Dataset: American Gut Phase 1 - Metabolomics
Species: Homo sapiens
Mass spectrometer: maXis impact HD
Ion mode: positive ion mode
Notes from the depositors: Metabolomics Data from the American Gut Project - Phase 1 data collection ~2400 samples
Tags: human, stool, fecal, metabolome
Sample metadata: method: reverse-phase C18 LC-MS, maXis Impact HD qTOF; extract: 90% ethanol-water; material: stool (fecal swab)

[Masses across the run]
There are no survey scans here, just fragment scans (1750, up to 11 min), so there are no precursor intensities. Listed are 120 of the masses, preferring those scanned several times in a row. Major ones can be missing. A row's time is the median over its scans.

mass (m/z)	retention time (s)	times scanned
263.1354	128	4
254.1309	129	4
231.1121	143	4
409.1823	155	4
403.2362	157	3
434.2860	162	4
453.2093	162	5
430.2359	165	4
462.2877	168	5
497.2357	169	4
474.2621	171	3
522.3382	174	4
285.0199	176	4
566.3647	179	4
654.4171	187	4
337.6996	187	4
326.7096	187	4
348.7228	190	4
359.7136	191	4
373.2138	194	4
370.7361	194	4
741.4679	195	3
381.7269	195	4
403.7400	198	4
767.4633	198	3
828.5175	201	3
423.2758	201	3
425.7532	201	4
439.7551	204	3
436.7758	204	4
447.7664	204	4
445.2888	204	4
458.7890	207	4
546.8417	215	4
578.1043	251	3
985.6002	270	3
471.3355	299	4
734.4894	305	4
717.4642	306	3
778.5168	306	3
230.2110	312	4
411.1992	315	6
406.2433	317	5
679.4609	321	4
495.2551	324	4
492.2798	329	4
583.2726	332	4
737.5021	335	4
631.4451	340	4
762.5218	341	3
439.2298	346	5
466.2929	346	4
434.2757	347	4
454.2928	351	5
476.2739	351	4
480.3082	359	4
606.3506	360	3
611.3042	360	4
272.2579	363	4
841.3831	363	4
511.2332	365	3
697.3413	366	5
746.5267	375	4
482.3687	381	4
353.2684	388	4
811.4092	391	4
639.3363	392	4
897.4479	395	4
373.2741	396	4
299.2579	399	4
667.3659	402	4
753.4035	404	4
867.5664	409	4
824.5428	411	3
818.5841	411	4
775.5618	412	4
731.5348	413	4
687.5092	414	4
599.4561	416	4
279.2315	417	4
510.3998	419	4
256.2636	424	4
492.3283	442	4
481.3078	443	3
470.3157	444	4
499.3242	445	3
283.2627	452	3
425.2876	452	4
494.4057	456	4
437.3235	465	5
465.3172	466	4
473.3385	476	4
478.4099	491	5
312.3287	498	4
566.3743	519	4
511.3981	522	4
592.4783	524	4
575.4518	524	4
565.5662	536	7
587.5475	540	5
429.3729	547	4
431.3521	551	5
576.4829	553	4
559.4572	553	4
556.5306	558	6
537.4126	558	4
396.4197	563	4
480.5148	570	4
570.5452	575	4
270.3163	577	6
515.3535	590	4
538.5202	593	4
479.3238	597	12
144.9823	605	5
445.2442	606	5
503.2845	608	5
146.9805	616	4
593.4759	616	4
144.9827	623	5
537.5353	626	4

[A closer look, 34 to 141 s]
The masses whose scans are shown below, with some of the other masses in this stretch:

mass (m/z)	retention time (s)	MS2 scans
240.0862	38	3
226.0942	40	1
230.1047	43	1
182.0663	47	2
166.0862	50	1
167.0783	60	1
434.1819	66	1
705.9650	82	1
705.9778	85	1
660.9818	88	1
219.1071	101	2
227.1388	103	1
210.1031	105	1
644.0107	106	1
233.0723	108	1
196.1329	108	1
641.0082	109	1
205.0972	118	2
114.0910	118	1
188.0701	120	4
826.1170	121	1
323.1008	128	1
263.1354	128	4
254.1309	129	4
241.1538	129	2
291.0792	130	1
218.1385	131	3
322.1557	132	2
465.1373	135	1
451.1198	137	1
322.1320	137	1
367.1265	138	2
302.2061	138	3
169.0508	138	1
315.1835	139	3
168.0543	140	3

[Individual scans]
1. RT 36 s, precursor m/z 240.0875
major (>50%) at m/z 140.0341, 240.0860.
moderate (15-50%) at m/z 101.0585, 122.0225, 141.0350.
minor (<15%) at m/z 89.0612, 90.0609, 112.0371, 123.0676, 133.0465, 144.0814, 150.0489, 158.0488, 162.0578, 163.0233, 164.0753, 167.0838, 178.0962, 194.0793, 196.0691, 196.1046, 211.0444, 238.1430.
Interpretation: Likely formula C11H13NO5 ([M+H]+, ion C11H14NO5+). This scan alone may not settle the call. (p = 0.78).
Peak assignments:
- 122.0225 = C6H4NO2+
- 140.0341 = C6H6NO3+
- 144.0814 = C10H10N+ (loss of CH4O5)
- 240.0860 = C11H14NO5+ (precursor)

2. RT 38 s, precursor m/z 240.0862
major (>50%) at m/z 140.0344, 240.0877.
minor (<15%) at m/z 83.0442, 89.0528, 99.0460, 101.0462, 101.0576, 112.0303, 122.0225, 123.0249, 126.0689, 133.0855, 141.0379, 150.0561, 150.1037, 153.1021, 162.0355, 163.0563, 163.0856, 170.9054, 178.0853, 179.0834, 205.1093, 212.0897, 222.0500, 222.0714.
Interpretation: Likely formula C11H13NO5 ([M+H]+, ion C11H14NO5+). (p = 0.72).
Peak assignments:
- 122.0225 = C6H4NO2+
- 140.0344 = C6H6NO3+
- 178.0853 = C10H12NO2+ (loss of CH2O3)
- 240.0877 = C11H14NO5+ (precursor)

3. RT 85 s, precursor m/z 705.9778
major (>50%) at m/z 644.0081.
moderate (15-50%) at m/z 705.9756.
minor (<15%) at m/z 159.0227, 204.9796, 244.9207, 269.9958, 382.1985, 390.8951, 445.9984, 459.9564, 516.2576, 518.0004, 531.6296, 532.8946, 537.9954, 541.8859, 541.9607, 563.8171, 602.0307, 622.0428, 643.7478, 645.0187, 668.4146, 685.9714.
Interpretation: Best formula C19H22FNO20S2 as [M+K]+; not identified further.
Peak assignments:
- 244.9207 = C4H2FO7S2+
- 602.0307 = C18H20NO20S+
- 644.0081 = C19H22FKO19S+•
- 685.9714 = C19H21KNO20S2+ (loss of HF)
- 705.9756 = C19H22FKNO20S2+ (precursor)

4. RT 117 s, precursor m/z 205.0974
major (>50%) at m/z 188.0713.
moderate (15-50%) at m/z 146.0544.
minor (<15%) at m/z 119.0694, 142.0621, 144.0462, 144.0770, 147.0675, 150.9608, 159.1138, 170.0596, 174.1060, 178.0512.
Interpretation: [M+H]+ of C11H12N2O2, probably Tryptophan, NC(Cc1c[nH]c2ccccc12)C(=O)O. (p = 0.87). Likely class: Indoles and derivatives. This scan alone may not settle the call.
Peak assignments:
- 170.0596 = C11H8NO+ (loss of H2O + NH3)
- 188.0713 = C11H10NO2+ (loss of NH3)
Candidates for C11H12N2O2 [M+H]+, with the chance of each:
- Tryptophan, NC(Cc1c[nH]c2ccccc12)C(=O)O: 0.87
- something else: 0.13

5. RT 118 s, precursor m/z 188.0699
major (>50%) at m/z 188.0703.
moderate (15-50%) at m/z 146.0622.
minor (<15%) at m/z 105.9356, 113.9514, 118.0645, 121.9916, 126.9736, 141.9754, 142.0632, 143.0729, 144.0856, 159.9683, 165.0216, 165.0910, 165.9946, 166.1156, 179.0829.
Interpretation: Appears at about the same time as scan 4, and together they fit one molecule, C11H12N2O2, as [M+H]+ there and [M+H-NH3]+ here. So this ion is probably C11H10NO2+.

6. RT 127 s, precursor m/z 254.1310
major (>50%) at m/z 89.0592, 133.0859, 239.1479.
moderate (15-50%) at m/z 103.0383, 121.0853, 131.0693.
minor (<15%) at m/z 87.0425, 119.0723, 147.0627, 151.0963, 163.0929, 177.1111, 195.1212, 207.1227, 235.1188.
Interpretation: Not annotated.

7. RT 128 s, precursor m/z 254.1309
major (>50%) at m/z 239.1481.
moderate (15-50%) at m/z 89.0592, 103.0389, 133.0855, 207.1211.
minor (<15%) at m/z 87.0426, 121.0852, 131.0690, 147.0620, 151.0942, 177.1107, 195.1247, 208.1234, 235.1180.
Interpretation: No annotation.

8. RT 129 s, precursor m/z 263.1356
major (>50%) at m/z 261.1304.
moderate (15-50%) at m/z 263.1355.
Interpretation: Best ion formula, uncertain: C12H20N2NaO3+. Another ion of the same compound would help confirm this.

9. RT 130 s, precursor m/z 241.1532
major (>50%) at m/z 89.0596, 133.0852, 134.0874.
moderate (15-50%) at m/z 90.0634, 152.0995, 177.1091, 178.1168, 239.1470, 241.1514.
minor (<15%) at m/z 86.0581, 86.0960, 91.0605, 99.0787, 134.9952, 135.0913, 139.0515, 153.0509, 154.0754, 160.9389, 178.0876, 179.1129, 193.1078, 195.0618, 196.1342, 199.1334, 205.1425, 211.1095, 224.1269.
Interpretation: Best ion formula, uncertain: C12H21N2O3+. This scan alone may not settle the call.

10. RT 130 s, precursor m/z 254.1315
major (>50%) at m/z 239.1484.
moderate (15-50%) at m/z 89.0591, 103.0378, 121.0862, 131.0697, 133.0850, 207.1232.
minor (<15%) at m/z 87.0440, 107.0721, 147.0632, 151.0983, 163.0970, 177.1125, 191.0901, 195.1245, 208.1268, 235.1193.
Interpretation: By mass alone: 103.0378 C4H7O3+.

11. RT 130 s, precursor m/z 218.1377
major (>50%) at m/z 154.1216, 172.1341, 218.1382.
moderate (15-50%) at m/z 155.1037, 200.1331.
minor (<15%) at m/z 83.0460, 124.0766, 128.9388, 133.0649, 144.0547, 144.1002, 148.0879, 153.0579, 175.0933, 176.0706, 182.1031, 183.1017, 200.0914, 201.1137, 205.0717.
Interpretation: Best ion formula, uncertain: C10H20NO4+.

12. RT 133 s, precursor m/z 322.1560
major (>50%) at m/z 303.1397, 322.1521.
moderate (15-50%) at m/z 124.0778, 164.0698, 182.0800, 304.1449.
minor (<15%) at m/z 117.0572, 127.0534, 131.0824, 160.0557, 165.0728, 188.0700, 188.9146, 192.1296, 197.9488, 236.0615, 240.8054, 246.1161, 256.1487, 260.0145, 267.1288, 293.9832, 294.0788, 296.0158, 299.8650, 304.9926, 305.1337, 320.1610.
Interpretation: Best ion formula, uncertain: C19H20N3O2+. This scan alone may not settle the call.

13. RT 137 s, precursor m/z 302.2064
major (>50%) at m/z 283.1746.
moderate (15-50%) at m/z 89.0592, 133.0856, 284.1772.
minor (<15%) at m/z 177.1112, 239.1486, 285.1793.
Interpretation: Probably not a sample metabolite as such: magnesium adduct ion, MgC16H31O2Na+. (p = 0.53)

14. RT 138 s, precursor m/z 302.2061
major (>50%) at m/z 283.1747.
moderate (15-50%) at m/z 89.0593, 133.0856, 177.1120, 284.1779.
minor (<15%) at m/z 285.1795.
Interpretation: Probably not a sample metabolite as such: magnesium adduct ion, MgC16H31O2Na+. (p = 0.53)

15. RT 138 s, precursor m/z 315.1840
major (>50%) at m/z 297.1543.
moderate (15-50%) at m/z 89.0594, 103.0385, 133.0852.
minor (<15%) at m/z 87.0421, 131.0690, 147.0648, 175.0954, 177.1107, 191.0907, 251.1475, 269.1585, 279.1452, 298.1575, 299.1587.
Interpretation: Probably not a sample metabolite as such: magnesium adduct ion, MgC15H31O3S+. (p = 0.50)

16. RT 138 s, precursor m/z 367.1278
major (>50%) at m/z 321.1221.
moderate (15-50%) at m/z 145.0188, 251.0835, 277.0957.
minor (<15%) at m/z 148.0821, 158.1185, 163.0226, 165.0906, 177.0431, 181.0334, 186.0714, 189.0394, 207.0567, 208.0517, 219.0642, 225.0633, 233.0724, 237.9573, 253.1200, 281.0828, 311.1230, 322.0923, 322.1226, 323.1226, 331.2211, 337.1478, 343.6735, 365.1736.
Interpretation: Best ion formula, uncertain: C20H19N2O5+. This scan alone may not settle the call. (p = 0.82).
Peak assignments:
- 277.0957 = C17H13N2O2+ (loss of C3H6O3)
- 321.1221 = C19H17N2O3+ (loss of CH2O2)

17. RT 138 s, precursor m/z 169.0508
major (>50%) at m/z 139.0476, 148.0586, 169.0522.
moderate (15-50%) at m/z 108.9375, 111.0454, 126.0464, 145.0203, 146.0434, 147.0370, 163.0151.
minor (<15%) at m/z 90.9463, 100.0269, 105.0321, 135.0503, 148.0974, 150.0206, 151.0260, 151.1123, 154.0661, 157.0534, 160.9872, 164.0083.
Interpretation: No annotation.

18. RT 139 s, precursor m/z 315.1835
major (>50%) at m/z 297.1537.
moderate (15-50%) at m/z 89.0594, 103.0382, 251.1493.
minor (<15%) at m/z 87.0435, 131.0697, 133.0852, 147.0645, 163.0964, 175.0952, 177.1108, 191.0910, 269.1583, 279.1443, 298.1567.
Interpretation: Probably not a sample metabolite as such: magnesium adduct ion, MgC15H31O3S+. (p = 0.50)

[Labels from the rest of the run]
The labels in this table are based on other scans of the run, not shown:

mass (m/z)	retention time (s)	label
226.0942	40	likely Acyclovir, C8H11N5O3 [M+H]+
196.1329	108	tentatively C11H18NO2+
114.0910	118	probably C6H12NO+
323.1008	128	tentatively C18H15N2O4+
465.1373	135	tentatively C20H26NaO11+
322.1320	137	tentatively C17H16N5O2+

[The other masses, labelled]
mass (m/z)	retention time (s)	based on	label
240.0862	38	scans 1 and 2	probably C11H13NO5 [M+H]+
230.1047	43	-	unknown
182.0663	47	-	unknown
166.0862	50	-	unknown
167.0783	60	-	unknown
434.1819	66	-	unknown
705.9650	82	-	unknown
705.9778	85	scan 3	probably C19H22FNO20S2 [M+K]+
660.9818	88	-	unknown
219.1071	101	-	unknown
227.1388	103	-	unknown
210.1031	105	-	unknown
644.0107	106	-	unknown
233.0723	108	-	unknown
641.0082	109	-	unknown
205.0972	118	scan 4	likely Tryptophan, C11H12N2O2 [M+H]+
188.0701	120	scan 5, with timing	probably [M+H-NH3]+ of the molecule that gives 205.0972 (likely Tryptophan)
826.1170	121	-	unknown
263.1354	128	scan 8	tentatively C12H20N2NaO3+
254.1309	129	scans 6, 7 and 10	unknown
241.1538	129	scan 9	tentatively C12H21N2O3+
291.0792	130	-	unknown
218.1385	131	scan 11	tentatively C10H20NO4+
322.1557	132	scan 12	tentatively C19H20N3O2+
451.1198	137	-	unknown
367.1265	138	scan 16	tentatively C20H19N2O5+
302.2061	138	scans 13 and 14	probably a magnesium adduct ion
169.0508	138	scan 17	unknown
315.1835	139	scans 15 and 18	probably a magnesium adduct ion, in a PEG-type series, so probably a contaminant
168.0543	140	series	likely an ethoxylated polymer, one of a series 44.026 Da apart in neutral mass

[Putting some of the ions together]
- At 118 s, 2 masses probably come from one molecule, likely Tryptophan (C11H12N2O2): 205.0972 [M+H]+ and 188.0701 [M+H-NH3]+.